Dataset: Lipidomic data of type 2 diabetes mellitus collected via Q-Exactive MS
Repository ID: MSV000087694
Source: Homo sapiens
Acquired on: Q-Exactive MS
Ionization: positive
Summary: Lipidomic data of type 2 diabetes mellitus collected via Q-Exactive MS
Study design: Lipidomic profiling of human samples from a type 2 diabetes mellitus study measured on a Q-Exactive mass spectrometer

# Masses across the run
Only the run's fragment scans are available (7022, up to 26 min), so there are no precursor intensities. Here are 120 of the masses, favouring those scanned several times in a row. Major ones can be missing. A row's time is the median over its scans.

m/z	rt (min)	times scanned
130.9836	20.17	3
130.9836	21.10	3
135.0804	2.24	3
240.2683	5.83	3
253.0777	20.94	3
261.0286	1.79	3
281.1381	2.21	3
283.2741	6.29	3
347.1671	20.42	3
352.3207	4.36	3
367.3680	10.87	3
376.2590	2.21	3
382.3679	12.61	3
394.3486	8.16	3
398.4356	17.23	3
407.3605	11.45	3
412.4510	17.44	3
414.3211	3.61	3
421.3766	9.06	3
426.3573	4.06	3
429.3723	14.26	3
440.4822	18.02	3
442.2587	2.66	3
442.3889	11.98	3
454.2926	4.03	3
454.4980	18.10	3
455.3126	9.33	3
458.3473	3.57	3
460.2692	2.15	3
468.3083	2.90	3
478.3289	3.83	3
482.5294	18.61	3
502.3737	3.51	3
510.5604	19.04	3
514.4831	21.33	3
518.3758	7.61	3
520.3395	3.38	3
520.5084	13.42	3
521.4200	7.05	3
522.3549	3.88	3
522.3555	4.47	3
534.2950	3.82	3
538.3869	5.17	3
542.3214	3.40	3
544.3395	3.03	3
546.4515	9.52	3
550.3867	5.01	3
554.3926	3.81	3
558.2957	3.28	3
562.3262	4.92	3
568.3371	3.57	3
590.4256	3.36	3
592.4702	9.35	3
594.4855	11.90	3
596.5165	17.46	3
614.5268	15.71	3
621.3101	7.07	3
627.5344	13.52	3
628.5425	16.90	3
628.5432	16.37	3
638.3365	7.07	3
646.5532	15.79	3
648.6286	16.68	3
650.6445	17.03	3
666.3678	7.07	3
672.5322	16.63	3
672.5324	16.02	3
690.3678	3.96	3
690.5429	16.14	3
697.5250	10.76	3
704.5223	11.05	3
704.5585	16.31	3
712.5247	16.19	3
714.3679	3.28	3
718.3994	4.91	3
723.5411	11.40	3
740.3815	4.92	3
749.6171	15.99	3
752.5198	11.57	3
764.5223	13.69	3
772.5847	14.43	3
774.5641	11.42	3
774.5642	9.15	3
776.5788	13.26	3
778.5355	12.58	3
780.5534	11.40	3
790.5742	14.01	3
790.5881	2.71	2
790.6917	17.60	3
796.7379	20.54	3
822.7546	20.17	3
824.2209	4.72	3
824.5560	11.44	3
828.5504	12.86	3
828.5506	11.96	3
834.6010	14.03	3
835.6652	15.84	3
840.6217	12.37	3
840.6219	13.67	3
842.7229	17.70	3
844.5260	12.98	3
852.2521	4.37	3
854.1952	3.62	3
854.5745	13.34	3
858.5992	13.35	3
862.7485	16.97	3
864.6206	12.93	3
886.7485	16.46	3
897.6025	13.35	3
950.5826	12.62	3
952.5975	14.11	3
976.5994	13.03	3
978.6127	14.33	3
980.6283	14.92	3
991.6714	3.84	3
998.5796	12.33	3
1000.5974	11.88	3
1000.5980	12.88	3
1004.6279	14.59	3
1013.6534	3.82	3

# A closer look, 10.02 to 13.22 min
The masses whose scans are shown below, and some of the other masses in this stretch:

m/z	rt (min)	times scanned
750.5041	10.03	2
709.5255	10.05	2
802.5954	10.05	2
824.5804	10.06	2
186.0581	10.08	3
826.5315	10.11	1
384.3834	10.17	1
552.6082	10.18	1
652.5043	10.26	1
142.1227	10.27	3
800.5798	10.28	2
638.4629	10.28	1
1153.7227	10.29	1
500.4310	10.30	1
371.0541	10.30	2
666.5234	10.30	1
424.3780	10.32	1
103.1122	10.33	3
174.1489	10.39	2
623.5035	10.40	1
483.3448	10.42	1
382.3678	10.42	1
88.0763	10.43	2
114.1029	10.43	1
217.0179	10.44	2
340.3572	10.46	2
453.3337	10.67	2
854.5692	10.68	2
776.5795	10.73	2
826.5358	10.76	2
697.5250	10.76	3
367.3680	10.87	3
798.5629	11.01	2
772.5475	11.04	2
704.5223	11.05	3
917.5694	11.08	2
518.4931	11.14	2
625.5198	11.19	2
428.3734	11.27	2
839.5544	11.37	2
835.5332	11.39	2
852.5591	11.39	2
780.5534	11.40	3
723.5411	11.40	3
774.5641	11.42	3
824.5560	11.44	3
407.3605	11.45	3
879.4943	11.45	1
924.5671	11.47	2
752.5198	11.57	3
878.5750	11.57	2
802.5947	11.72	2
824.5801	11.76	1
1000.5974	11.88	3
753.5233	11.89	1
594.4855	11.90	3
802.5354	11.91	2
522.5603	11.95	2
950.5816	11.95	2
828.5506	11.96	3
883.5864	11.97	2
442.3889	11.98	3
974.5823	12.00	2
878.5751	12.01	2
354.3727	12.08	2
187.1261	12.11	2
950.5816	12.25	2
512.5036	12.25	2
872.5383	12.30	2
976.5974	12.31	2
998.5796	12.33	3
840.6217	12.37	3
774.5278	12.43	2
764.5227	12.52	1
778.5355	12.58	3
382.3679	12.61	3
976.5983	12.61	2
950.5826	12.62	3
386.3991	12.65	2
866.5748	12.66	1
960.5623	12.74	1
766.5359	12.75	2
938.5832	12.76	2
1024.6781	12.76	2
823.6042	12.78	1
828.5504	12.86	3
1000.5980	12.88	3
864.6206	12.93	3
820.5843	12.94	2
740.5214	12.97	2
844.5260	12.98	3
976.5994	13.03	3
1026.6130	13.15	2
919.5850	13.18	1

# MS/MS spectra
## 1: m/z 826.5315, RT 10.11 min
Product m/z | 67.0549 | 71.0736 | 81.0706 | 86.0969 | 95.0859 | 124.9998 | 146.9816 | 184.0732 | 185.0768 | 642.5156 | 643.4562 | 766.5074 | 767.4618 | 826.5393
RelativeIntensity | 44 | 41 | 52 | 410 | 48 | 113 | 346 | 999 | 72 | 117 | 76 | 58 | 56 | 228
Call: Tentative composition C46H78NNaO8P+. (p = 0.84) Class: Glycerophospholipids.

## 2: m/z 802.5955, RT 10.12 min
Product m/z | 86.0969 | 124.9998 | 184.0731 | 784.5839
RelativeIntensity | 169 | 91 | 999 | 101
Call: Assigned product ions: 184.0731 C5H15NO4P+, 124.9998 C2H6O4P+, 86.0969 C5H12N+. Lipid PC 36:2;O (C44H84NO9P, [M+H]+); chains and positions are not fixed. (p = 0.93)

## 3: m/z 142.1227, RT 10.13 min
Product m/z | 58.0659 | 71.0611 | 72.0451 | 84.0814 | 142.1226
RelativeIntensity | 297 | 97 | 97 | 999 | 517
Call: Fragments: 84.0814 C5H10N+, 58.0659 C3H8N+. C8H16NO+; most likely C8H15NO as [M+H]+. No structure assigned. (p = 0.72)

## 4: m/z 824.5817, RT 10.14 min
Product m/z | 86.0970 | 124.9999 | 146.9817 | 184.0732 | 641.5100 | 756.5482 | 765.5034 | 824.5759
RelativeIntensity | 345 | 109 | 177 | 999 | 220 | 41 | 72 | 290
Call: Comes out with scan 2, and the two masses fit one molecule, C44H84NO9P, as [M+H]+ there and [M+Na]+ here. Without that clue: Probably PC 38:5;O, C46H82NO9P, as [M+H]+. A better scan would help confirm this. (p = 0.78)

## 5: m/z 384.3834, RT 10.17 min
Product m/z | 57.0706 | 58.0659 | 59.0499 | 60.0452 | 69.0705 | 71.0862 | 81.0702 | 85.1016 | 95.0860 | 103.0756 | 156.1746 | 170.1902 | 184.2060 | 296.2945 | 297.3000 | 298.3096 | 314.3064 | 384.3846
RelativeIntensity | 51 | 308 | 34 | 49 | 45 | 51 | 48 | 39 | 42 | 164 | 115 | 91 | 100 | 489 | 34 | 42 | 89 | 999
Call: Assigned ions: 103.0756 C5H11O2+, 58.0659 C3H8N+. The ion is C24H50NO2+. (p = 0.99)

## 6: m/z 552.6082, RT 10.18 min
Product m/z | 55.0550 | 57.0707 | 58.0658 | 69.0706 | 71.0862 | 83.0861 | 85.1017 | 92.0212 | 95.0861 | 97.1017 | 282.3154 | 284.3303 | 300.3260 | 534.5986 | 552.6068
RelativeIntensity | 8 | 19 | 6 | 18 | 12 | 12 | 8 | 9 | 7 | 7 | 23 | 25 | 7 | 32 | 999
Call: C37H78NO+; most likely C37H77NO as [M+H]+. No structure assigned. (p = 0.84).
Structure candidates for C37H77NO [M+H]+, most likely first:
  0.12 CCCCCCCCCCCCCCCCCCN(C)CC(O)CCCCCCCCCCCCCCCC (in silico)
  0.88 other

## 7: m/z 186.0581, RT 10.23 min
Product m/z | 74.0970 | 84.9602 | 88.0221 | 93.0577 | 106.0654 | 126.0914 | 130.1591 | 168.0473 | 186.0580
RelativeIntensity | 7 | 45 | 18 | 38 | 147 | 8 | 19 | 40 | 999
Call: Tentative composition C8H12NO2S+. (p = 0.62)

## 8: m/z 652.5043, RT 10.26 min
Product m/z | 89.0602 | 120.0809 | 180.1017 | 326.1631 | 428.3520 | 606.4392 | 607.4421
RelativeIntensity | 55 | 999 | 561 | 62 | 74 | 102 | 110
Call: Fragment formulas: 180.1017 C10H14NO2+, 120.0809 C8H10N+. Tentative composition C40H66N3O4+. (p = 0.69)

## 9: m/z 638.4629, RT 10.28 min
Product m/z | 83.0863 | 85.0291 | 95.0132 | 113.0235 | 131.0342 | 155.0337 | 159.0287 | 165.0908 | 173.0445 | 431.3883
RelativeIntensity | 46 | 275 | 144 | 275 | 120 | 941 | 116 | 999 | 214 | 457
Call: Likely COC(=O)C1OC(Oc2c(C)c(C)c3c(c2C)CCC(C)(CCCC(C)CCCC(C)CCCC(C)C)O3)C(O)C(O)C1O or a close isomer (C36H60O8, [M+NH4]+). (p = 0.75) Class: Prenol lipids.

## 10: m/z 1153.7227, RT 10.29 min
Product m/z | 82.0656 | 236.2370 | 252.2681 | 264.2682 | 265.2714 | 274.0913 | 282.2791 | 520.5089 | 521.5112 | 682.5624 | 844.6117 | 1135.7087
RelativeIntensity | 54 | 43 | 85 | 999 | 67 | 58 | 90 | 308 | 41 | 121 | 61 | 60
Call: The ion is C57H105N2O21+.

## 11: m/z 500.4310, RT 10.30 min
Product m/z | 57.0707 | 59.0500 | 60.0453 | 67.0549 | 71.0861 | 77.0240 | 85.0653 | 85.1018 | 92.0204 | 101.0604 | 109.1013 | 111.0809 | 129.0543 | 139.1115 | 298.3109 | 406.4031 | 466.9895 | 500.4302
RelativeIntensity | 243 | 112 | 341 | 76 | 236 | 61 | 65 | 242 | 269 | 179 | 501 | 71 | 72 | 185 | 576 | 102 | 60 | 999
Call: C29H58NO5+; most likely C29H57NO5 as [M+H]+. No structure assigned. (p = 0.72)

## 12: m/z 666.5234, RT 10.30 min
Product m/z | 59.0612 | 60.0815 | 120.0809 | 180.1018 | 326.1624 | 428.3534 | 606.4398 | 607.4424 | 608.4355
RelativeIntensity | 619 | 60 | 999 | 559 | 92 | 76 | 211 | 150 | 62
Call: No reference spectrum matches. No confident formula. Small ions: 120.0809 C8H10N+, 60.0815 C3H10N+. Possible markers: 120.0809 (phenylalanine immonium).

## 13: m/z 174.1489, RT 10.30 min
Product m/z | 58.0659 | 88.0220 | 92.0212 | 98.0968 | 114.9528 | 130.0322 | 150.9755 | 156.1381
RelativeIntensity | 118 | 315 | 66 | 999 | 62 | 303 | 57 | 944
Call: The ion is C9H20NO2+. (p = 1.00)

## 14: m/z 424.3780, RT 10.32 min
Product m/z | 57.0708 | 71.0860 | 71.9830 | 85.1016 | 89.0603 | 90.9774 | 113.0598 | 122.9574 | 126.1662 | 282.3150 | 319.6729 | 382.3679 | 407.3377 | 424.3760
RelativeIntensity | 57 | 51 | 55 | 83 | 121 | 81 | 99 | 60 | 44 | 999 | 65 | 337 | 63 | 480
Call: Tentative composition C26H50NO3+. A better scan would help confirm this.

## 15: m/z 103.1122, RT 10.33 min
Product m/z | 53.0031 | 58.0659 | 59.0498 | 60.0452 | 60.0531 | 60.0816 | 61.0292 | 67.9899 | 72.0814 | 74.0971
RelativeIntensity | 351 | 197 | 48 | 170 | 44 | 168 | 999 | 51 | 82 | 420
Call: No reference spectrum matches. No confident formula. Small ions: 74.0971 C4H12N+, 72.0814 C4H10N+.

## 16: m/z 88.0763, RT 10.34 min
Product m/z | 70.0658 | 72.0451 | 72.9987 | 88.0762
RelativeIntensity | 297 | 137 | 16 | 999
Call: Assigned product ions: 72.0451 C3H6NO+, 70.0658 C4H8N+. C4H10NO+; most likely C4H9NO as [M+H]+. No structure assigned. (p = 0.83)

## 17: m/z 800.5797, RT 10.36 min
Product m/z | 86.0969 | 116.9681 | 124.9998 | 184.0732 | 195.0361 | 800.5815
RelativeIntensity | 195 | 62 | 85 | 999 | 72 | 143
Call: Tentative composition C44H83NO9P+. (p = 0.88) Class: Glycerophospholipids.

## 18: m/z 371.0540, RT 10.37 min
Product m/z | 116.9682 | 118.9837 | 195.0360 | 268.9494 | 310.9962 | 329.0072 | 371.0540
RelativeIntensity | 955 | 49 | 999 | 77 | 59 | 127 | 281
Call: Likely metal adduct ion. (p = 0.78)

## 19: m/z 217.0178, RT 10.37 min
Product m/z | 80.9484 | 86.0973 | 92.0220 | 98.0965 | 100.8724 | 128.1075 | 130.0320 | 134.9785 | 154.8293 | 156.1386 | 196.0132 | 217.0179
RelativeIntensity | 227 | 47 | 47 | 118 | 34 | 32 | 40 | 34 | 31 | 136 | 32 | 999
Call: Likely inorganic or metal-containing ion. A better scan would help confirm this. (p = 0.78)

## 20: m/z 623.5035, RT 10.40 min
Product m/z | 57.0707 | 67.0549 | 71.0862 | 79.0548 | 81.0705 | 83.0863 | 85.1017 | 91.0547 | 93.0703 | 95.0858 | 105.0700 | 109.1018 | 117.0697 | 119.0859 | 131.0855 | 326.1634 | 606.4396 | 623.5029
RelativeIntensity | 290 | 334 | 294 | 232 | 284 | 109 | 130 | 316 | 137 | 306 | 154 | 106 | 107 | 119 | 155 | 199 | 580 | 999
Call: The ion is C41H67O4+. (p = 0.98) Class: Glycerolipids.

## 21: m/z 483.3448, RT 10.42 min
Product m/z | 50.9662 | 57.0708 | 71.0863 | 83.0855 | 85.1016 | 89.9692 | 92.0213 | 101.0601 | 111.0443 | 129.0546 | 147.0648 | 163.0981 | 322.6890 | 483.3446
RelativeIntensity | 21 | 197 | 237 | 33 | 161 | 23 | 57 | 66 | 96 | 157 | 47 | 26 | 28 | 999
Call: C29H48NaO4+; most likely C29H48O4 as [M+Na]+. No structure assigned. (p = 0.87) Class: Benzene and substituted derivatives. Another ion of the same compound would help confirm this.

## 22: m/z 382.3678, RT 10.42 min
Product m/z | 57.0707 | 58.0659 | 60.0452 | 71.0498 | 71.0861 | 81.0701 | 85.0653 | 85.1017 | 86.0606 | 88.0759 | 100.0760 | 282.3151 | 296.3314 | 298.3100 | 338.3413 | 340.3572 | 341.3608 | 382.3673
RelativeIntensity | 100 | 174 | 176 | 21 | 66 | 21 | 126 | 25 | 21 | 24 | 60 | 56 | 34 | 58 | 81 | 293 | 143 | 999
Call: Tentative composition C24H48NO2+. (p = 0.84)

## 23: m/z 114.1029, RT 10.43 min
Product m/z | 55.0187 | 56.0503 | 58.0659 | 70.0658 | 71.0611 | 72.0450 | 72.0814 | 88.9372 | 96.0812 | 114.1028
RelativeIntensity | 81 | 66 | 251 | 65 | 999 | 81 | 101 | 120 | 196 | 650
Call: C5H12N3+; most likely C5H11N3 as [M+H]+. No structure assigned. (p = 0.73)

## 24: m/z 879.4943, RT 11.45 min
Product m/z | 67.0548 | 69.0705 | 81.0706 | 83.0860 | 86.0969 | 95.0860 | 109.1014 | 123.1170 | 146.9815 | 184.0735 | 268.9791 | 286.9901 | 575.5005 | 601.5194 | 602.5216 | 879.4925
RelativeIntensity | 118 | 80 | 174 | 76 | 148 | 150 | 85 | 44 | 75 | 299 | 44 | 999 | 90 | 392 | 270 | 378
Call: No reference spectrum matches. No confident formula. Small ions: 109.1014 C8H13+, 95.0860 C7H11+, 86.0969 C5H12N+, 81.0706 C6H9+, 67.0548 C5H7+.

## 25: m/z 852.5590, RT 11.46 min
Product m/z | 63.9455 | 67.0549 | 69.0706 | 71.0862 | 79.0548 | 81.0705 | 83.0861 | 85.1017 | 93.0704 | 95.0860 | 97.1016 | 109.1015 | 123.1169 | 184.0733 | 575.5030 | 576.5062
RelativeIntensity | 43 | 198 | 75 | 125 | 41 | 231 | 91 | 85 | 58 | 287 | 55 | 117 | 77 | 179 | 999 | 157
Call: Fragments are those of a phosphatidylinositol. Mass fits PI 34:2, C43H79O13P, as [M+NH4]+.

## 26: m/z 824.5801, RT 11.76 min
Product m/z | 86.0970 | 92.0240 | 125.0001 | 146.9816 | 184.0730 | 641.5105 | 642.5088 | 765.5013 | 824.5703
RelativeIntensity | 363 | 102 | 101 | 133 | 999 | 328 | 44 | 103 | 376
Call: Tentative composition C44H84NNaO9P+. (p = 0.86) Class: Glycerophospholipids. Another ion of the same compound would help confirm this.

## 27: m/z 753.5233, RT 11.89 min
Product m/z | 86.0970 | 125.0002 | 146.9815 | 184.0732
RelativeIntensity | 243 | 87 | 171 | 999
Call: Tentative composition C40H76NNaO8P+. (p = 0.80) Class: Glycerophospholipids. The selected precursor is its M+1 isotope peak.

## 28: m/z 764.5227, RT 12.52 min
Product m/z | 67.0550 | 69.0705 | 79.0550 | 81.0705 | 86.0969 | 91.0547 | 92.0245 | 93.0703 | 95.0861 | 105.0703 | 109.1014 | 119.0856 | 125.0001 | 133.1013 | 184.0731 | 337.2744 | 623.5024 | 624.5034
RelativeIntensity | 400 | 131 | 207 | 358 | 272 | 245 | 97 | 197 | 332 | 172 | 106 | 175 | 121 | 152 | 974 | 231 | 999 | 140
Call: The ion is C43H75NO8P+. (p = 1.00) Class: Glycerophospholipids.

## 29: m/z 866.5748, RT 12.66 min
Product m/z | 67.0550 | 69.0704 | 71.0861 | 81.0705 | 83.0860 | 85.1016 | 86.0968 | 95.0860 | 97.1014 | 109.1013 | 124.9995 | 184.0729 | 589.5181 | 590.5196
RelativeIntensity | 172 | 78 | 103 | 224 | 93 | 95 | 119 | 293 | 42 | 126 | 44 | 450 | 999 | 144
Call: Tentative composition C44H85NO13P+. (p = 0.62)

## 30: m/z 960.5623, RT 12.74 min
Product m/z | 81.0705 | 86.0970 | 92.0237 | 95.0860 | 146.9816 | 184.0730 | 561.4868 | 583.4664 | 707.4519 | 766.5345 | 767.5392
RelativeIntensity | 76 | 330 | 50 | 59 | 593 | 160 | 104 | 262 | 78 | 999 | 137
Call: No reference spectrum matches. No confident formula. Small ions: 95.0860 C7H11+, 86.0970 C5H12N+, 81.0705 C6H9+.

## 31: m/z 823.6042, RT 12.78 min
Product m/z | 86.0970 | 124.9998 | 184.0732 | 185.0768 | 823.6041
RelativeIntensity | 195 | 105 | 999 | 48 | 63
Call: Tentative composition C47H85NO8P+.

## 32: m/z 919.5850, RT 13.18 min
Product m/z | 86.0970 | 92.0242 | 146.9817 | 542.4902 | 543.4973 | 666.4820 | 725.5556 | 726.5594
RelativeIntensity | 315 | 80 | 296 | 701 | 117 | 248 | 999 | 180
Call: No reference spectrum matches. No confident formula. Small ions: 92.0242 C4H2N3+, 86.0970 C5H12N+. Possible markers: 86.0970 (leucine or isoleucine immonium).

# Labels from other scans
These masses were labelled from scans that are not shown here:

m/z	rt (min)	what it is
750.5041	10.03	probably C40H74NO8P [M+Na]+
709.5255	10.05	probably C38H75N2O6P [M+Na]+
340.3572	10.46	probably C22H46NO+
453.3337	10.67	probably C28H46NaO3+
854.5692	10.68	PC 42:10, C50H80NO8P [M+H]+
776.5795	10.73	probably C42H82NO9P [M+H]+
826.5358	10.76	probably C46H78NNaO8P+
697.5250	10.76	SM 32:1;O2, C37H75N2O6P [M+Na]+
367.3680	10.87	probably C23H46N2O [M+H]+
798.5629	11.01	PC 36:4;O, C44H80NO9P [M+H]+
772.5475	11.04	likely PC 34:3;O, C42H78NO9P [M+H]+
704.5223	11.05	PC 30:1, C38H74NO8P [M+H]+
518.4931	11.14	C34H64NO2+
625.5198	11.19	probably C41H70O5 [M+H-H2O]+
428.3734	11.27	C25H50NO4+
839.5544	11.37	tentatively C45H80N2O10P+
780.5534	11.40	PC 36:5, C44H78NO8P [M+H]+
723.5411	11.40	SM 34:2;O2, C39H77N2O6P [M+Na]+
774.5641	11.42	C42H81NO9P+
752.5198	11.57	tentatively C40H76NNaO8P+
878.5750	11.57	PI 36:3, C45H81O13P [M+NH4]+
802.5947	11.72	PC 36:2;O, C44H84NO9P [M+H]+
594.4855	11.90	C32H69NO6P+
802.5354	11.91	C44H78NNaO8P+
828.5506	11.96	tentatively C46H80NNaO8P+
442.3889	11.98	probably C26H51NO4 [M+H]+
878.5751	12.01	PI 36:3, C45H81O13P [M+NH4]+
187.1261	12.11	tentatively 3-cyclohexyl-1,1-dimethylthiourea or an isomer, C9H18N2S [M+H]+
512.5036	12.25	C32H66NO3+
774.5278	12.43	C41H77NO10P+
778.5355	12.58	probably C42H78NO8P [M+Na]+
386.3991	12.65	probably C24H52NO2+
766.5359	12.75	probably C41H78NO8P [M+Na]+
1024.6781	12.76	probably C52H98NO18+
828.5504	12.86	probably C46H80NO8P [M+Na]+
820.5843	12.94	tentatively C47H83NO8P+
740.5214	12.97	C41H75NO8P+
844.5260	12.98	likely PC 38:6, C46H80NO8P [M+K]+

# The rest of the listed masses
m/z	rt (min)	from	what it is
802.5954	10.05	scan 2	PC 36:2;O, C44H84NO9P [M+H]+
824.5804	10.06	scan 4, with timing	likely PC 38:5;O, C46H82NO9P [M+H]+, though it may just be [M+Na]+ of the molecule that gives 802.5954 (PC 36:2;O)
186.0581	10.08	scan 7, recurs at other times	tentatively C8H12NO2S+ (perhaps background, or a peak's tail)
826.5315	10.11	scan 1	tentatively C46H78NNaO8P+
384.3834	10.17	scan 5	C24H50NO2+
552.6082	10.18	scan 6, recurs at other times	probably C37H77NO [M+H]+ (perhaps background, or a peak's tail)
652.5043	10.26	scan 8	tentatively C40H66N3O4+
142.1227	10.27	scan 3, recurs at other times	probably C8H15NO [M+H]+ (perhaps background, or a peak's tail)
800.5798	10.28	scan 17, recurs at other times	tentatively C44H83NO9P+ (perhaps background, or a peak's tail)
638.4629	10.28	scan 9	likely COC(=O)C1OC(Oc2c(C)c(C)c3c(c2C)CCC(C)(CCCC(C)CCCC(C)CCCC(C)C)O3)C(O)C(O)C1O or an isomer, C36H60O8 [M+NH4]+
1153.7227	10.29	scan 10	probably C57H105N2O21+
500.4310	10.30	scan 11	probably C29H57NO5 [M+H]+
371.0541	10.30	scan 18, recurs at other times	probably a metal adduct ion (perhaps background, or a peak's tail)
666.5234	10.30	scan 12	unknown
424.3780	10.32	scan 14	tentatively C26H50NO3+
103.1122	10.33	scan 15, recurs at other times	unknown (perhaps background, or a peak's tail)
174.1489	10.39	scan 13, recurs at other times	C9H20NO2+ (perhaps background, or a peak's tail)
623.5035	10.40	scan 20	C41H67O4+
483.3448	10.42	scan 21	probably C29H48O4 [M+Na]+
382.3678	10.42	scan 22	tentatively C24H48NO2+
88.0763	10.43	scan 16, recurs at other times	probably C4H9NO [M+H]+ (perhaps background, or a peak's tail)
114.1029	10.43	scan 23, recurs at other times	probably C5H11N3 [M+H]+ (perhaps background, or a peak's tail)
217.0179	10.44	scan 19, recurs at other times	probably an inorganic or metal-containing ion (perhaps background, or a peak's tail)
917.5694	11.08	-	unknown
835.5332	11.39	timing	probably [M+H]+ of the molecule that gives 852.5591 (PI 34:2)
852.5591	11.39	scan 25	PI 34:2, C43H79O13P [M+NH4]+
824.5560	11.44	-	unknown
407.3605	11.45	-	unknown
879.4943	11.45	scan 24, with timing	probably [M+2Na-H]+ of the molecule that gives 852.5591 (PI 34:2)
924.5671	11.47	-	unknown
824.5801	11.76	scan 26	tentatively C44H84NNaO9P+
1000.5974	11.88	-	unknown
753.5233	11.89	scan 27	perhaps an isotope peak of C40H76NNaO8P+
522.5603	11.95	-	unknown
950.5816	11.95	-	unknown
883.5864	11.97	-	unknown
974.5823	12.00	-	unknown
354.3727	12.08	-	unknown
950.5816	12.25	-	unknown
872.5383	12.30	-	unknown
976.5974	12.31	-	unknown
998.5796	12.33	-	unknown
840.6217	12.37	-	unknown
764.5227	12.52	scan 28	C43H75NO8P+
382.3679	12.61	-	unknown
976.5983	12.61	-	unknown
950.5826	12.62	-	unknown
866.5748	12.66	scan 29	tentatively C44H85NO13P+
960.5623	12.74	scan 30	unknown
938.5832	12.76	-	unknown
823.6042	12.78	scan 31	perhaps an isotope peak of C47H85NO8P+
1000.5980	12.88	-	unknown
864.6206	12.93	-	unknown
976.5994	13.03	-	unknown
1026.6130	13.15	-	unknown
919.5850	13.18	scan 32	unknown

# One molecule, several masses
- At 11.39 min, 3 masses probably come from one molecule, PI 34:2 (C43H79O13P): 852.5591 [M+NH4]+, 835.5332 [M+H]+ and 879.4943 [M+2Na-H]+.